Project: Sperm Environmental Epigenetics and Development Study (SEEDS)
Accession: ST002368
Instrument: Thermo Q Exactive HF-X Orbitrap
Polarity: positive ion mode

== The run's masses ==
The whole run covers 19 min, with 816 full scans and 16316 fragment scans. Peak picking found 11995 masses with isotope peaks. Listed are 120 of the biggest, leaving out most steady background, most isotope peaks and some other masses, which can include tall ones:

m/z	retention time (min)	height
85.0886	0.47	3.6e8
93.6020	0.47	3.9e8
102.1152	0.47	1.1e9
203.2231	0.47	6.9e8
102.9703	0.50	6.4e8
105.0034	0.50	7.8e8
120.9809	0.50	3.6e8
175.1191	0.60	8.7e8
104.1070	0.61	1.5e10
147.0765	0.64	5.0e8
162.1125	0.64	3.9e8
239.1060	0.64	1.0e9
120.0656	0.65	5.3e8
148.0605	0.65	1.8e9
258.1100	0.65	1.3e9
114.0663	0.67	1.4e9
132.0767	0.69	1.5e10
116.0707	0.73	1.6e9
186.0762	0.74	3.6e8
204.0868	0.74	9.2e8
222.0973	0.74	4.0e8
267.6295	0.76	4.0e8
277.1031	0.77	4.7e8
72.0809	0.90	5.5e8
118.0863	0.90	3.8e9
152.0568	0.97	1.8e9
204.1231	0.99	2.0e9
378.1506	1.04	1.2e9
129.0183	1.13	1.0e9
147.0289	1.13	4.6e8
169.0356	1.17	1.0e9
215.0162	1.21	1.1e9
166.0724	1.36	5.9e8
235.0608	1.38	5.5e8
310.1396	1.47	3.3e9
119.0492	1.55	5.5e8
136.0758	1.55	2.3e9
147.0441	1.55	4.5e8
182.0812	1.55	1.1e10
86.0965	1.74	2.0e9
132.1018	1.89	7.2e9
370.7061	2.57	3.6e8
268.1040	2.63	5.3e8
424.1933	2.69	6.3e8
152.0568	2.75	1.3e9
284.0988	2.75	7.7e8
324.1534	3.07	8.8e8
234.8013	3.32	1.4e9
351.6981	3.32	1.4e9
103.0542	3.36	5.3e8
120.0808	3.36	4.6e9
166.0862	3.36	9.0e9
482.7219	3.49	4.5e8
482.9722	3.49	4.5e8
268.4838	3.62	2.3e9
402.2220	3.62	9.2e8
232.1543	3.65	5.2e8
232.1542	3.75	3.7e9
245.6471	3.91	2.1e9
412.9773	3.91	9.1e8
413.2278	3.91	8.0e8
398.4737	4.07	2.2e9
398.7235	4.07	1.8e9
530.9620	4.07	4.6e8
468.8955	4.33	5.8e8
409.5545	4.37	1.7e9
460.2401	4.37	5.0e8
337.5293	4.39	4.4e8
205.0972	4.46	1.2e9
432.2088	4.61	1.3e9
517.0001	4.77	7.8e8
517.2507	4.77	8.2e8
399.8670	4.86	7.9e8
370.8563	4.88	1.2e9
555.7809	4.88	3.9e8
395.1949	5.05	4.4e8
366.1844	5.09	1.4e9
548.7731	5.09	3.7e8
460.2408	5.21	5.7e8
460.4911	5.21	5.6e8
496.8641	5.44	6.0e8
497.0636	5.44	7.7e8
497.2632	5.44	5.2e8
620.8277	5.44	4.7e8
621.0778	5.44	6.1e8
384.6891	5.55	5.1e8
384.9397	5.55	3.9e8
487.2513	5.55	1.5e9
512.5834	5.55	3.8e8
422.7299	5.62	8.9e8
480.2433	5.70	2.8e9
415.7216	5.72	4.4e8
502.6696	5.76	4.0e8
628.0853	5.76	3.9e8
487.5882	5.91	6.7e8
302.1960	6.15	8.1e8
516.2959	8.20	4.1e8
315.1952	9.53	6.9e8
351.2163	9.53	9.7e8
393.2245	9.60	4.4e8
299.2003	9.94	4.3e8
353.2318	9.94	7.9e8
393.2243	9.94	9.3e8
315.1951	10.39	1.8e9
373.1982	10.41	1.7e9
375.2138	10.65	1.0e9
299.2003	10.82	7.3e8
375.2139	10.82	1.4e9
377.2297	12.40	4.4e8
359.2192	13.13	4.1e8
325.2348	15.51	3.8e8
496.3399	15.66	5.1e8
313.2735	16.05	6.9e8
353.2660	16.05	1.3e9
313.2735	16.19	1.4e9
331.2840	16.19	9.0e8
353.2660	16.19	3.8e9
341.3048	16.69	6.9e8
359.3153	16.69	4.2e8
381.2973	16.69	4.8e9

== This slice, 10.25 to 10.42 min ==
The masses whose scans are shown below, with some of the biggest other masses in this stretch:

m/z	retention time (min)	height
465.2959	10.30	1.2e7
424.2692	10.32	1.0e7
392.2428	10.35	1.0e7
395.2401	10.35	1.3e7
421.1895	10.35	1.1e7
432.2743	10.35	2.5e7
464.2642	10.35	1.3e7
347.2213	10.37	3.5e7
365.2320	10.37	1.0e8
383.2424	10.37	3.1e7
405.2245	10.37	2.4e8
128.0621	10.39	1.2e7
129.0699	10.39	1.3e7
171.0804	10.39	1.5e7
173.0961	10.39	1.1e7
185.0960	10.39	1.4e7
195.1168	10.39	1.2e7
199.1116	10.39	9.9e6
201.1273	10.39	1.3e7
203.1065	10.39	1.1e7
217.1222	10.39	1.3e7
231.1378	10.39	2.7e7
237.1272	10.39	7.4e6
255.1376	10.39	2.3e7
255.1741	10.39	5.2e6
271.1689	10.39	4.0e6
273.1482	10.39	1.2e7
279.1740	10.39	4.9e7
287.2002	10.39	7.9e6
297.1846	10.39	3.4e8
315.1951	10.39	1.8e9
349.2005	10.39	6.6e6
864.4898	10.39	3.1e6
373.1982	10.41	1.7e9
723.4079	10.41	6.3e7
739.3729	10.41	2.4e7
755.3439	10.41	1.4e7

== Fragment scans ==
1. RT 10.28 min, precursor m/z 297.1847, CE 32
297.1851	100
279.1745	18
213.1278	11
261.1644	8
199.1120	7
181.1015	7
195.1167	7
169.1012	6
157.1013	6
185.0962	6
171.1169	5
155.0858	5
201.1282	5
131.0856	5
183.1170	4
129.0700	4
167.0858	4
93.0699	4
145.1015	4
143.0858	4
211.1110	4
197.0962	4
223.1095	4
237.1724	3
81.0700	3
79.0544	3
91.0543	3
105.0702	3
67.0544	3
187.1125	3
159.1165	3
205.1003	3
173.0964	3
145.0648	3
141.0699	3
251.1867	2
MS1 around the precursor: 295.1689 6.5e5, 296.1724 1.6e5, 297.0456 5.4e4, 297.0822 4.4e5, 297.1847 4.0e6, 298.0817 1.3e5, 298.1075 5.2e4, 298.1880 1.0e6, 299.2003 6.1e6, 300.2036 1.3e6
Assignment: The ion is C20H25O2+. Confidence 1.00.
Fragment ions: 67.0544 C5H7+ | 79.0544 C6H7+ | 81.0700 C6H9+ | 91.0543 C7H7+ | 93.0699 C7H9+ | 105.0702 C8H9+ | 129.0700 C10H9+ | 131.0856 C10H11+ | 141.0699 C11H9+ | 143.0858 C11H11+ | 145.0648 C10H9O+ | 145.1015 C11H13+ | 155.0858 C12H11+ | 157.1013 C12H13+ | 159.1165 C12H15+ | 167.0858 C13H11+ | 169.1012 C13H13+ | 171.1169 C13H15+ | 173.0964 C12H13O+ | 181.1015 C14H13+ | 183.1170 C14H15+ | 185.0962 C13H13O+ | 187.1125 C13H15O+ | 195.1167 C15H15+ | 197.0962 C14H13O+ | 199.1120 C14H15O+ loss of C6H10O | 201.1282 C14H17O+ loss of C6H8O | 211.1110 C15H15O+ loss of C5H10O | 213.1278 C15H17O+ loss of C5H8O | 261.1644 C20H21+ loss of 2 H2O | 279.1745 C20H23O+ loss of H2O | 297.1851 C20H25O2+ (precursor)

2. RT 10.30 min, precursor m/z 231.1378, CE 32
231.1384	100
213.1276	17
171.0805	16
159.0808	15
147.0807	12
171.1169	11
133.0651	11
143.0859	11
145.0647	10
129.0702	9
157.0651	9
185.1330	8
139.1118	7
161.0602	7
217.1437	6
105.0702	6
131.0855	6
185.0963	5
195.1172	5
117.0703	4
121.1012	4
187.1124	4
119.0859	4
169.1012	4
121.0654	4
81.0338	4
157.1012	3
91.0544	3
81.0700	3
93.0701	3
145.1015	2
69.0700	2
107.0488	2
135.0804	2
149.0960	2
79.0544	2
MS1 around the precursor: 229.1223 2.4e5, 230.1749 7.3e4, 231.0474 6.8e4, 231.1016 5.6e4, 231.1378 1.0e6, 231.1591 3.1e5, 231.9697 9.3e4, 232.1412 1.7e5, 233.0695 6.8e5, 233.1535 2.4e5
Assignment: The ion is C15H19O2+. Confidence 1.00.
Fragment ions: 69.0700 C5H9+ | 79.0544 C6H7+ | 81.0338 C5H5O+ | 81.0700 C6H9+ | 91.0544 C7H7+ | 93.0701 C7H9+ | 105.0702 C8H9+ | 107.0488 C7H7O+ | 117.0703 C9H9+ | 119.0859 C9H11+ | 121.0654 C8H9O+ | 121.1012 C9H13+ | 129.0702 C10H9+ | 131.0855 C10H11+ | 133.0651 C9H9O+ loss of C6H10O | 135.0804 C9H11O+ loss of C6H8O | 139.1118 C9H15O+ loss of C6H4O | 143.0859 C11H11+ loss of C4H8O2 | 145.0647 C10H9O+ loss of C5H10O | 145.1015 C11H13+ loss of C4H6O2 | 147.0807 C10H11O+ loss of C5H8O | 149.0960 C10H13O+ loss of C5H6O | 157.0651 C11H9O+ loss of C4H10O | 157.1012 C12H13+ loss of C3H6O2 | 159.0808 C11H11O+ loss of C4H8O | 161.0602 C10H9O2+ loss of C5H10 | 169.1012 C13H13+ loss of C2H6O2 | 171.0805 C12H11O+ loss of C3H8O | 171.1169 C13H15+ loss of C2H4O2 | 185.0963 C13H13O+ loss of C2H6O | 185.1330 C14H17+ loss of CH2O2 | 187.1124 C13H15O+ loss of C2H4O | 195.1172 C15H15+ loss of 2 H2O | 213.1276 C15H17O+ loss of H2O | 231.1384 C15H19O2+ (precursor)

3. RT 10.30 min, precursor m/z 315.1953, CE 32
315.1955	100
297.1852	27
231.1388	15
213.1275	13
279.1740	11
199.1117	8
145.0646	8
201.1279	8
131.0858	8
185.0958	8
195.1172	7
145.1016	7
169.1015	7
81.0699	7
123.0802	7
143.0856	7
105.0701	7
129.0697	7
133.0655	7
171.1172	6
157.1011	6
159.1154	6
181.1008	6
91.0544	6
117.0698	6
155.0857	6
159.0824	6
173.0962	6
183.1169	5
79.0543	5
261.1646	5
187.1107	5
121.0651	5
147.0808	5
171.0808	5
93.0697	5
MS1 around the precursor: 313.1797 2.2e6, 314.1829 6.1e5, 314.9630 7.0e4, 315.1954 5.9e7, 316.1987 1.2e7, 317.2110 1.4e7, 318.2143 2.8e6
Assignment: The ion is C20H27O3+. Confidence 1.00.
Fragment ions: 79.0543 C6H7+ | 81.0699 C6H9+ | 91.0544 C7H7+ | 93.0697 C7H9+ | 105.0701 C8H9+ | 117.0698 C9H9+ | 121.0651 C8H9O+ | 123.0802 C8H11O+ | 129.0697 C10H9+ | 131.0858 C10H11+ | 133.0655 C9H9O+ | 143.0856 C11H11+ | 145.0646 C10H9O+ | 145.1016 C11H13+ | 147.0808 C10H11O+ | 155.0857 C12H11+ | 157.1011 C12H13+ | 169.1015 C13H13+ | 171.0808 C12H11O+ | 171.1172 C13H15+ | 173.0962 C12H13O+ | 181.1008 C14H13+ | 183.1169 C14H15+ | 185.0958 C13H13O+ | 195.1172 C15H15+ | 199.1117 C14H15O+ | 201.1279 C14H17O+ | 213.1275 C15H17O+ | 231.1388 C15H19O2+ loss of C5H8O | 261.1646 C20H21+ loss of 3 H2O | 279.1740 C20H23O+ loss of 2 H2O | 297.1852 C20H25O2+ loss of H2O | 315.1955 C20H27O3+ (precursor)

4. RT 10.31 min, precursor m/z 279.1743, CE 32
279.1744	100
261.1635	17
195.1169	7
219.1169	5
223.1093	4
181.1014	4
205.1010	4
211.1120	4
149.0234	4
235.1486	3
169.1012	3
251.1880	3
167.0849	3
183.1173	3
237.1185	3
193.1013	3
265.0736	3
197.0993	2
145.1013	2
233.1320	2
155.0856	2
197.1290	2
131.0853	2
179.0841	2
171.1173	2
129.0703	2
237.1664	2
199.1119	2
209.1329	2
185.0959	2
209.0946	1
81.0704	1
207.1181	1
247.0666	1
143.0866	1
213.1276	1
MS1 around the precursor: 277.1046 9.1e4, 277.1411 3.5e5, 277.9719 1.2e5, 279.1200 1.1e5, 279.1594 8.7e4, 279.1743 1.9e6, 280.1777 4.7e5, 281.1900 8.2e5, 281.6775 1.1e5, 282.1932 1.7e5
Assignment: Elutes with scan 1, which has this ion among its fragments, so it may be a piece broken off in the ion source. From this scan alone: The ion is C20H23O+. Confidence 0.97.
Fragment ions: 81.0704 C6H9+ | 129.0703 C10H9+ | 131.0853 C10H11+ | 143.0866 C11H11+ | 145.1013 C11H13+ | 155.0856 C12H11+ | 167.0849 C13H11+ | 169.1012 C13H13+ | 171.1173 C13H15+ | 181.1014 C14H13+ loss of C6H10O | 183.1173 C14H15+ loss of C6H8O | 185.0959 C13H13O+ loss of C7H10 | 193.1013 C15H13+ loss of C5H10O | 195.1169 C15H15+ loss of C5H8O | 199.1119 C14H15O+ loss of C6H8 | 205.1010 C16H13+ loss of C4H10O | 209.1329 C16H17+ loss of C4H6O | 211.1120 C15H15O+ loss of C5H8 | 213.1276 C15H17O+ loss of C5H6 | 219.1169 C17H15+ loss of C3H8O | 233.1320 C18H17+ loss of C2H6O | 235.1486 C18H19+ loss of C2H4O | 261.1635 C20H21+ loss of H2O | 279.1744 C20H23O+ (precursor)

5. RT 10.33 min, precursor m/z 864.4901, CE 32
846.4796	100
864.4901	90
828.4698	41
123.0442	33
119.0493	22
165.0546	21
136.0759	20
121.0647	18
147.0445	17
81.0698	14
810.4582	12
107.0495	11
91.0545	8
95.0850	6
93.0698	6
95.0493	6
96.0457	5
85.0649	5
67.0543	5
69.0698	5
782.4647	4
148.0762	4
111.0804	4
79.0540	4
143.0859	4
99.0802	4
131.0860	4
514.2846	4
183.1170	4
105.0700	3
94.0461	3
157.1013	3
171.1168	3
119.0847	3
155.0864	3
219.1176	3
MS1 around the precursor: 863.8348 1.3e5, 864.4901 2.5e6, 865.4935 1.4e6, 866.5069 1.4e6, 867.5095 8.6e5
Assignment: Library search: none. Formula: undetermined. Losses from the precursor: H2O to 846.4796, 2 H2O to 828.4698, 3 H2O to 810.4582. Fragments with one fitting formula: 136.0759 C8H10NO+, 123.0442 C7H7O2+, 121.0647 C8H9O+, 107.0495 C7H7O+, 95.0493 C6H7O+, 93.0698 C7H9+, 91.0545 C7H7+, 81.0698 C6H9+. Often a marker: 136.0759 (tyrosine immonium); isomers are possible.

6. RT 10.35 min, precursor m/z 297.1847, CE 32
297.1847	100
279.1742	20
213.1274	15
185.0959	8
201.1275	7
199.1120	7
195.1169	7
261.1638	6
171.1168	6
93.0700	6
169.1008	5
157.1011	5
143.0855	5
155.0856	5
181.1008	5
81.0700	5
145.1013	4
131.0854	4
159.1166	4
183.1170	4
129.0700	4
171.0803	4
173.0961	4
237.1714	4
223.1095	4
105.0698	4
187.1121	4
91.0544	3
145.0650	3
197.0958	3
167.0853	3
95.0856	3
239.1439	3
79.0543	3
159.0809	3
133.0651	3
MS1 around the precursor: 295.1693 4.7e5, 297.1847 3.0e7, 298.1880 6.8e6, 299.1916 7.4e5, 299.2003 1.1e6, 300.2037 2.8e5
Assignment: Elutes with scan 3, whose fragments include this mass, so it may be a piece broken off in the ion source. Going by this scan only: The ion is C20H25O2+. Confidence 1.00.
Fragment ions: 79.0543 C6H7+ | 81.0700 C6H9+ | 91.0544 C7H7+ | 93.0700 C7H9+ | 95.0856 C7H11+ | 105.0698 C8H9+ | 129.0700 C10H9+ | 131.0854 C10H11+ | 133.0651 C9H9O+ | 143.0855 C11H11+ | 145.0650 C10H9O+ | 145.1013 C11H13+ | 155.0856 C12H11+ | 157.1011 C12H13+ | 159.0809 C11H11O+ | 159.1166 C12H15+ | 167.0853 C13H11+ | 169.1008 C13H13+ | 171.0803 C12H11O+ | 171.1168 C13H15+ | 173.0961 C12H13O+ | 181.1008 C14H13+ | 183.1170 C14H15+ | 185.0959 C13H13O+ | 187.1121 C13H15O+ | 195.1169 C15H15+ | 197.0958 C14H13O+ | 199.1120 C14H15O+ loss of C6H10O | 201.1275 C14H17O+ loss of C6H8O | 213.1274 C15H17O+ loss of C5H8O | 239.1439 C17H19O+ loss of C3H6O | 261.1638 C20H21+ loss of 2 H2O | 279.1742 C20H23O+ loss of H2O | 297.1847 C20H25O2+ (precursor)

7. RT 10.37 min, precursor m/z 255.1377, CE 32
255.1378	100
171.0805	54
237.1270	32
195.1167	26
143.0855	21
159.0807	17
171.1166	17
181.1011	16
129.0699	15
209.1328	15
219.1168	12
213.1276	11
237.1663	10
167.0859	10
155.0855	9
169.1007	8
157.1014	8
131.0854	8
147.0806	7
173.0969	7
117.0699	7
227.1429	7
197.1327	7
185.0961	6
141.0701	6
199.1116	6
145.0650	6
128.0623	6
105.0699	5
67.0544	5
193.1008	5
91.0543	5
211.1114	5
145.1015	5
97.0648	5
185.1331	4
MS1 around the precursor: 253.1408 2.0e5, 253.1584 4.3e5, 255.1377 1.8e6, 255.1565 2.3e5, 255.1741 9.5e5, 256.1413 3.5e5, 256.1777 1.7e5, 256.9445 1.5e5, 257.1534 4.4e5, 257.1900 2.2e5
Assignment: The ion is C17H19O2+. Confidence 0.99.
Fragment ions: 67.0544 C5H7+ | 91.0543 C7H7+ | 97.0648 C6H9O+ | 105.0699 C8H9+ | 117.0699 C9H9+ | 128.0623 C10H8+• | 129.0699 C10H9+ | 131.0854 C10H11+ | 141.0701 C11H9+ | 143.0855 C11H11+ | 145.0650 C10H9O+ | 145.1015 C11H13+ | 147.0806 C10H11O+ | 155.0855 C12H11+ | 157.1014 C12H13+ loss of C5H6O2 | 159.0807 C11H11O+ loss of C6H8O | 167.0859 C13H11+ loss of C4H8O2 | 169.1007 C13H13+ loss of C4H6O2 | 171.0805 C12H11O+ loss of C5H8O | 171.1166 C13H15+ loss of C4H4O2 | 173.0969 C12H13O+ loss of C5H6O | 181.1011 C14H13+ loss of C3H6O2 | 185.0961 C13H13O+ loss of C4H6O | 185.1331 C14H17+ loss of C3H2O2 | 193.1008 C15H13+ loss of C2H6O2 | 195.1167 C15H15+ loss of C2H4O2 | 197.1327 C15H17+ loss of C2H2O2 | 199.1116 C14H15O+ loss of C3H4O | 209.1328 C16H17+ loss of CH2O2 | 211.1114 C15H15O+ loss of C2H4O | 213.1276 C15H17O+ loss of C2H2O | 219.1168 C17H15+ loss of 2 H2O | 227.1429 C16H19O+ loss of CO | 237.1270 C17H17O+ loss of H2O | 255.1378 C17H19O2+ (precursor)

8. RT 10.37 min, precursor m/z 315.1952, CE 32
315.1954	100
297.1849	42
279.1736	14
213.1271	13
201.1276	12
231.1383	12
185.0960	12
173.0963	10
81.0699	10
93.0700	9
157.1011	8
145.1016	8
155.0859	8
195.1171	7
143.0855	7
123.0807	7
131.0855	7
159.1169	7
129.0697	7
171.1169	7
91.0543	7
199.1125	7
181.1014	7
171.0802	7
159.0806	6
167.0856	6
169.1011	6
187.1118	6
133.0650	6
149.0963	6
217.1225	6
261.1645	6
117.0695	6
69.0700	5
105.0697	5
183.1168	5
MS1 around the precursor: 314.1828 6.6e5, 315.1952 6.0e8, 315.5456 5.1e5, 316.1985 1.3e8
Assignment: The ion is C20H27O3+. Confidence 1.00.
Fragment ions: 69.0700 C5H9+ | 81.0699 C6H9+ | 91.0543 C7H7+ | 93.0700 C7H9+ | 105.0697 C8H9+ | 117.0695 C9H9+ | 123.0807 C8H11O+ | 129.0697 C10H9+ | 131.0855 C10H11+ | 133.0650 C9H9O+ | 143.0855 C11H11+ | 145.1016 C11H13+ | 149.0963 C10H13O+ | 155.0859 C12H11+ | 157.1011 C12H13+ | 159.0806 C11H11O+ | 159.1169 C12H15+ | 167.0856 C13H11+ | 169.1011 C13H13+ | 171.0802 C12H11O+ | 171.1169 C13H15+ | 173.0963 C12H13O+ | 181.1014 C14H13+ | 183.1168 C14H15+ | 185.0960 C13H13O+ | 187.1118 C13H15O+ | 195.1171 C15H15+ | 199.1125 C14H15O+ | 201.1276 C14H17O+ | 213.1271 C15H17O+ | 217.1225 C14H17O2+ loss of C6H10O | 231.1383 C15H19O2+ loss of C5H8O | 261.1645 C20H21+ loss of 3 H2O | 279.1736 C20H23O+ loss of 2 H2O | 297.1849 C20H25O2+ loss of H2O | 315.1954 C20H27O3+ (precursor)

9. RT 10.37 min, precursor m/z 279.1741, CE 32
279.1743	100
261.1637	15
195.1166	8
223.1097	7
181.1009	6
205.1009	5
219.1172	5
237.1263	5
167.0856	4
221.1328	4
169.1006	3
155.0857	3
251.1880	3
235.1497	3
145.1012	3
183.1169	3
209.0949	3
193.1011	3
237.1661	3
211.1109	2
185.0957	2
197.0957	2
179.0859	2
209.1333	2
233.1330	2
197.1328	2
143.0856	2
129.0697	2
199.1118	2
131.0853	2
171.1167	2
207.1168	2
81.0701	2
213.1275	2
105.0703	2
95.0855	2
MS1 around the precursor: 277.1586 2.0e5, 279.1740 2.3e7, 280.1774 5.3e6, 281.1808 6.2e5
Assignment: Elutes with scan 1, which has this ion among its fragments, so it may be a piece broken off in the ion source. Going by this scan only: A weak lead: FA 20:8, C20H24O2, [M+H-H2O]+. Confidence 0.54.
Fragment ions: 81.0701 C6H9+ | 95.0855 C7H11+ | 105.0703 C8H9+ | 129.0697 C10H9+ | 131.0853 C10H11+ | 143.0856 C11H11+ | 145.1012 C11H13+ | 155.0857 C12H11+ | 167.0856 C13H11+ | 169.1006 C13H13+ | 171.1167 C13H15+ | 179.0859 C14H11+ | 181.1009 C14H13+ loss of C6H10O | 183.1169 C14H15+ loss of C6H8O | 185.0957 C13H13O+ loss of C7H10 | 193.1011 C15H13+ loss of C5H10O | 195.1166 C15H15+ loss of C5H8O | 197.0957 C14H13O+ loss of C6H10 | 197.1328 C15H17+ loss of C5H6O | 199.1118 C14H15O+ loss of C6H8 | 205.1009 C16H13+ loss of C4H10O | 207.1168 C16H15+ loss of C4H8O | 209.1333 C16H17+ loss of C4H6O | 213.1275 C15H17O+ loss of C5H6 | 219.1172 C17H15+ loss of C3H8O | 221.1328 C17H17+ loss of C3H6O | 233.1330 C18H17+ loss of C2H6O | 261.1637 C20H21+ loss of H2O | 279.1743 C20H23O+ (precursor)

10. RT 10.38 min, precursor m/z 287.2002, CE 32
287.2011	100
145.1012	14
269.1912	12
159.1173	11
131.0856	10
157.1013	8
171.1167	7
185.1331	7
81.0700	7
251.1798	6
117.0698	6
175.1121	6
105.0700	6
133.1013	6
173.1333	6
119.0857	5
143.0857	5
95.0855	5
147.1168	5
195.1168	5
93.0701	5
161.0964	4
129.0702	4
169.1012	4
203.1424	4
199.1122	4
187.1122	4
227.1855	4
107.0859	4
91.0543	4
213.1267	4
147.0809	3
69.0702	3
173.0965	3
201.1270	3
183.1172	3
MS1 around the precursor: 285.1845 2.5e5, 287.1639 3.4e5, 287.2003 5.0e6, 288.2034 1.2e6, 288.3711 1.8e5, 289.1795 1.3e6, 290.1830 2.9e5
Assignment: The ion is C19H27O2+. Confidence 0.99.
Fragment ions: 69.0702 C5H9+ | 81.0700 C6H9+ | 91.0543 C7H7+ | 93.0701 C7H9+ | 95.0855 C7H11+ | 105.0700 C8H9+ | 107.0859 C8H11+ | 117.0698 C9H9+ | 119.0857 C9H11+ | 129.0702 C10H9+ | 131.0856 C10H11+ | 133.1013 C10H13+ | 143.0857 C11H11+ | 145.1012 C11H13+ | 147.0809 C10H11O+ | 147.1168 C11H15+ | 157.1013 C12H13+ | 159.1173 C12H15+ | 161.0964 C11H13O+ | 169.1012 C13H13+ | 171.1167 C13H15+ | 173.0965 C12H13O+ | 173.1333 C13H17+ | 175.1121 C12H15O+ | 183.1172 C14H15+ | 185.1331 C14H17+ | 187.1122 C13H15O+ | 199.1122 C14H15O+ loss of C5H12O | 201.1270 C14H17O+ loss of C5H10O | 203.1424 C14H19O+ loss of C5H8O | 213.1267 C15H17O+ loss of C4H10O | 251.1798 C19H23+ loss of 2 H2O | 269.1912 C19H25O+ loss of H2O | 287.2011 C19H27O2+ (precursor)

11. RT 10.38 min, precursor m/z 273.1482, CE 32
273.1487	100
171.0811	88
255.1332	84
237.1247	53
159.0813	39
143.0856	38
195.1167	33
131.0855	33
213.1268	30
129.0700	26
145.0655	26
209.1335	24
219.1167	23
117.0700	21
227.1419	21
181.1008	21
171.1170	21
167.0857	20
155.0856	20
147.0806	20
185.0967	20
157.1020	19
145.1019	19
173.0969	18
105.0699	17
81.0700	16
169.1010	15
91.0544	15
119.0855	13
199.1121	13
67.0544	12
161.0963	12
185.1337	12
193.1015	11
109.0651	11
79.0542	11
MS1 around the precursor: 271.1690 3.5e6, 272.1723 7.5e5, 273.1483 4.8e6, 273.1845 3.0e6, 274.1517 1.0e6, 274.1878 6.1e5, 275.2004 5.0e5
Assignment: The ion is C17H21O3+. Confidence 0.98.
Fragment ions: 67.0544 C5H7+ | 79.0542 C6H7+ | 81.0700 C6H9+ | 91.0544 C7H7+ | 105.0699 C8H9+ | 109.0651 C7H9O+ | 117.0700 C9H9+ | 119.0855 C9H11+ | 129.0700 C10H9+ | 131.0855 C10H11+ | 143.0856 C11H11+ | 145.0655 C10H9O+ | 145.1019 C11H13+ | 147.0806 C10H11O+ | 155.0856 C12H11+ | 157.1020 C12H13+ | 159.0813 C11H11O+ | 161.0963 C11H13O+ | 167.0857 C13H11+ | 169.1010 C13H13+ | 171.0811 C12H11O+ | 171.1170 C13H15+ | 173.0969 C12H13O+ | 181.1008 C14H13+ loss of C3H8O3 | 185.0967 C13H13O+ loss of C4H8O2 | 193.1015 C15H13+ | 195.1167 C15H15+ loss of C2H6O3 | 199.1121 C14H15O+ loss of C3H6O2 | 209.1335 C16H17+ loss of CH2O2 + H2O | 213.1268 C15H17O+ loss of C2H4O2 | 219.1167 C17H15+ loss of 3 H2O | 273.1487 C17H21O3+ (precursor)

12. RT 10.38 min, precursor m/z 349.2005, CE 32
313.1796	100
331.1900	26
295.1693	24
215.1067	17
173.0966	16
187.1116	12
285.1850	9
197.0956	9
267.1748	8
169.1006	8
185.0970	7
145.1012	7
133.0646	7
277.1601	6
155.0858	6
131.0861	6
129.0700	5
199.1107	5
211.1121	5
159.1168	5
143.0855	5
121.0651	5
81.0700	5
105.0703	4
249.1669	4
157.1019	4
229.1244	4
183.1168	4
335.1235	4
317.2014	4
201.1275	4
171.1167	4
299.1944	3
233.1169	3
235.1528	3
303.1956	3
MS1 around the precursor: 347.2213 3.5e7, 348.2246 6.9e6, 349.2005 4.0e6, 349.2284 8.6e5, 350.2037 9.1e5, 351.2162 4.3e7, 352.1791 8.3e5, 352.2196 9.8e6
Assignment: Ion C20H29O5+, likely [M+H]+ of C20H28O5; structure open. Confidence 0.78.
Fragment ions: 81.0700 C6H9+ | 105.0703 C8H9+ | 121.0651 C8H9O+ | 129.0700 C10H9+ | 131.0861 C10H11+ | 133.0646 C9H9O+ | 143.0855 C11H11+ | 145.1012 C11H13+ | 155.0858 C12H11+ | 157.1019 C12H13+ | 159.1168 C12H15+ | 169.1006 C13H13+ | 173.0966 C12H13O+ | 183.1168 C14H15+ | 185.0970 C13H13O+ | 187.1116 C13H15O+ | 215.1067 C14H15O2+ | 267.1748 C19H23O+ | 285.1850 C19H25O2+ loss of CH2O2 + H2O | 295.1693 C20H23O2+ loss of 3 H2O | 313.1796 C20H25O3+ loss of 2 H2O | 331.1900 C20H27O4+ loss of H2O

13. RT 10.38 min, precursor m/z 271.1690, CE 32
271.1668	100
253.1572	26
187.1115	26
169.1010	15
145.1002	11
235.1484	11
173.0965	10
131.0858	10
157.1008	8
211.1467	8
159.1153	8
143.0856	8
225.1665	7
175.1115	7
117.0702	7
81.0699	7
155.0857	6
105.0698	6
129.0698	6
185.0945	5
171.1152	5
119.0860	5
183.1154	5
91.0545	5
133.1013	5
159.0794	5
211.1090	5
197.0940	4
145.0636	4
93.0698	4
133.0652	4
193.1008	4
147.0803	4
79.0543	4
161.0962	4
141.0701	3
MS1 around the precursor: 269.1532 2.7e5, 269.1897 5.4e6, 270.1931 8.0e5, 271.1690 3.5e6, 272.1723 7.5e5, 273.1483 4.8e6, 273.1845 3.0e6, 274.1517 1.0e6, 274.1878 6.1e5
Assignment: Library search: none. Formula: undetermined. Losses from the precursor: 2 H2O to 235.1484. Fragments with one fitting formula: 169.1010 C13H13+, 157.1008 C12H13+, 155.0857 C12H11+, 143.0856 C11H11+, 141.0701 C11H9+, 133.1013 C10H13+, 131.0858 C10H11+, 129.0698 C10H9+, 119.0860 C9H11+, 117.0702 C9H9+, 105.0698 C8H9+, 93.0698 C7H9+, 91.0545 C7H7+, 81.0699 C6H9+, 79.0543 C6H7+. Often a marker: 91.0545 (benzyl or tropylium); isomers are possible.

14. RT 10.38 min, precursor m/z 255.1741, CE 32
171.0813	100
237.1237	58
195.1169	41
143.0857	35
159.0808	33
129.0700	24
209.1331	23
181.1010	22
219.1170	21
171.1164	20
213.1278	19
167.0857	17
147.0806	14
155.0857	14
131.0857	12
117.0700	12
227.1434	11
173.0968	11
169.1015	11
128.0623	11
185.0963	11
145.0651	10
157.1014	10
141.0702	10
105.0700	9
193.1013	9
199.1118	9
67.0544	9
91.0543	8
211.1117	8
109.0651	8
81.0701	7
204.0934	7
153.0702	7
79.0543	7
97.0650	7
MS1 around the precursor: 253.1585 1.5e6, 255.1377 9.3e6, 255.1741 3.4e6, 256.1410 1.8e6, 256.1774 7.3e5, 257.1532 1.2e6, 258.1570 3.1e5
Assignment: The ion is C18H23O+. Another ion of the same compound would help confirm this. Confidence 0.92.
Fragment ions: 67.0544 C5H7+ | 79.0543 C6H7+ | 81.0701 C6H9+ | 91.0543 C7H7+ | 97.0650 C6H9O+ | 105.0700 C8H9+ | 109.0651 C7H9O+ | 117.0700 C9H9+ | 128.0623 C10H8+• | 129.0700 C10H9+ | 131.0857 C10H11+ | 141.0702 C11H9+ | 143.0857 C11H11+ | 145.0651 C10H9O+ | 147.0806 C10H11O+ | 153.0702 C12H9+ | 155.0857 C12H11+ | 157.1014 C12H13+ loss of C6H10O | 159.0808 C11H11O+ loss of C7H12 | 167.0857 C13H11+ loss of C5H12O | 169.1015 C13H13+ loss of C5H10O | 171.0813 C12H11O+ loss of C6H12 | 171.1164 C13H15+ loss of C5H8O | 173.0968 C12H13O+ loss of C6H10 | 181.1010 C14H13+ loss of C4H10O | 185.0963 C13H13O+ loss of C5H10 | 193.1013 C15H13+ | 195.1169 C15H15+ loss of C3H8O | 199.1118 C14H15O+ loss of C4H8 | 209.1331 C16H17+ loss of C2H6O | 211.1117 C15H15O+ loss of C3H8 | 213.1278 C15H17O+ loss of C3H6 | 227.1434 C16H19O+ loss of C2H4

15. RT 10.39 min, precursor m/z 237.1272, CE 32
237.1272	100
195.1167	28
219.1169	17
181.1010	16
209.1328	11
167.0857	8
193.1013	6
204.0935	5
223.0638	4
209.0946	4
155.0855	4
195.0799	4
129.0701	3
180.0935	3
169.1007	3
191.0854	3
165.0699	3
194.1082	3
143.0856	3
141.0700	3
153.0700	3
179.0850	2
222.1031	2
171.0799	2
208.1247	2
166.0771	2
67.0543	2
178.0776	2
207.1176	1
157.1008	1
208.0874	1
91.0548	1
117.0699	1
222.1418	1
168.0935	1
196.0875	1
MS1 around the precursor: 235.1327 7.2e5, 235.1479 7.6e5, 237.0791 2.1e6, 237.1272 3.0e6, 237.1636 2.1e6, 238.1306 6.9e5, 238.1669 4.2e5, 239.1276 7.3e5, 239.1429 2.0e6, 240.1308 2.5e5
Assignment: Elutes with scan 11, and the two masses fit one molecule, C17H20O3, as [M+H]+ there and [M+H-2H2O]+ here. So this ion is probably C17H17O+.
Fragment ions: 67.0543 C5H7+ | 91.0548 C7H7+ | 117.0699 C9H9+ | 129.0701 C10H9+ | 141.0700 C11H9+ loss of C6H8O | 143.0856 C11H11+ loss of C6H6O | 153.0700 C12H9+ loss of C5H8O | 155.0855 C12H11+ loss of C5H6O | 157.1008 C12H13+ loss of C5H4O | 165.0699 C13H9+ loss of C4H8O | 167.0857 C13H11+ loss of C4H6O | 169.1007 C13H13+ loss of C4H4O | 171.0799 C12H11O+ loss of C5H6 | 179.0850 C14H11+ loss of C3H6O | 180.0935 C14H12+• | 181.1010 C14H13+ loss of C3H4O | 191.0854 C15H11+ loss of C2H6O | 193.1013 C15H13+ loss of C2H4O | 195.0799 C14H11O+ loss of C3H6 | 195.1167 C15H15+ loss of C2H2O | 204.0935 C16H12+• | 207.1176 C16H15+ loss of CH2O | 209.1328 C16H17+ loss of CO | 219.1169 C17H15+ loss of H2O | 237.1272 C17H17O+ (precursor)

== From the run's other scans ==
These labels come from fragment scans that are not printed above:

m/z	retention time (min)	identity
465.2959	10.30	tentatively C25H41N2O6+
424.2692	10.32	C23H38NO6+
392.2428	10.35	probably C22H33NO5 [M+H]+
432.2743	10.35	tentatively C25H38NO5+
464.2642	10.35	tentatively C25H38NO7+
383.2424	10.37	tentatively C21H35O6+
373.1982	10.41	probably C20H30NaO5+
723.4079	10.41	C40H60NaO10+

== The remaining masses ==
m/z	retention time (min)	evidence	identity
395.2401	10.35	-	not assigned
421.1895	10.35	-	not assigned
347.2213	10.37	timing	probably [M+H-2H2O]+ of the molecule that gives 383.2424 (tentatively C21H34O6)
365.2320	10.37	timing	probably [M+H-H2O]+ of the molecule that gives 383.2424 (tentatively C21H34O6)
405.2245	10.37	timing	probably [M+Na]+ of the molecule that gives 383.2424 (tentatively C21H34O6)
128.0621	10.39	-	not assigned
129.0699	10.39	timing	probably an in-source fragment of the molecule that gives 279.1740 (tentatively FA 20:8)
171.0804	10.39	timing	probably an in-source fragment of the molecule that gives 231.1378 (C15H19O2+)
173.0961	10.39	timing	probably an in-source fragment of the molecule that gives 287.2002 (C19H27O2+)
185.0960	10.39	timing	probably an in-source fragment of the molecule that gives 231.1378 (C15H19O2+)
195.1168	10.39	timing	probably an in-source fragment of the molecule that gives 279.1740 (tentatively FA 20:8)
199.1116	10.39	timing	probably an in-source fragment of the molecule that gives 279.1740 (tentatively FA 20:8)
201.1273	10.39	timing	probably an in-source fragment of the molecule that gives 287.2002 (C19H27O2+)
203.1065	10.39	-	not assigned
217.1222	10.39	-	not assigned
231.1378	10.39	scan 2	C15H19O2+
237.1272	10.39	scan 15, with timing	probably [M+H-2H2O]+ of the molecule that gives 273.1482 (C17H20O3)
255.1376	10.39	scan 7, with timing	probably [M+H-H2O]+ of the molecule that gives 273.1482 (C17H20O3)
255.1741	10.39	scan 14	probably C18H23O+
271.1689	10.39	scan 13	not assigned
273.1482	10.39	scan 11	C17H21O3+, which with 255.1376 and 237.1272 fits [M+H]+ of C17H20O3
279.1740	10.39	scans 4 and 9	tentatively FA 20:8, C20H24O2 [M+H-H2O]+
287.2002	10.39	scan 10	C19H27O2+
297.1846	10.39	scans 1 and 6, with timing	probably [M+H]+ of the molecule that gives 279.1740 (tentatively FA 20:8)
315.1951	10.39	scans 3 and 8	C20H27O3+
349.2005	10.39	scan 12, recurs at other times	probably C20H28O5 [M+H]+ (perhaps background, or a peak's tail)
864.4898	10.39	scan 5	not assigned
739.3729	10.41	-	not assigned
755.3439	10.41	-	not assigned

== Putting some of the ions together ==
- At 10.37 min, 4 masses probably come from one molecule, C21H34O6: 383.2424 [M+H]+, 405.2245 [M+Na]+, 365.2320 [M+H-H2O]+ and 347.2213 [M+H-2H2O]+.
- At 10.39 min, 5 masses probably come from one molecule, tentatively FA 20:8 (C20H24O2): 279.1740 [M+H-H2O]+, 297.1846 [M+H]+, 129.0699 fragment, 195.1168 fragment and 199.1116 fragment.
- At 10.39 min, 3 masses probably come from one molecule, C17H20O3: 273.1482 [M+H]+, 255.1376 [M+H-H2O]+ and 237.1272 [M+H-2H2O]+.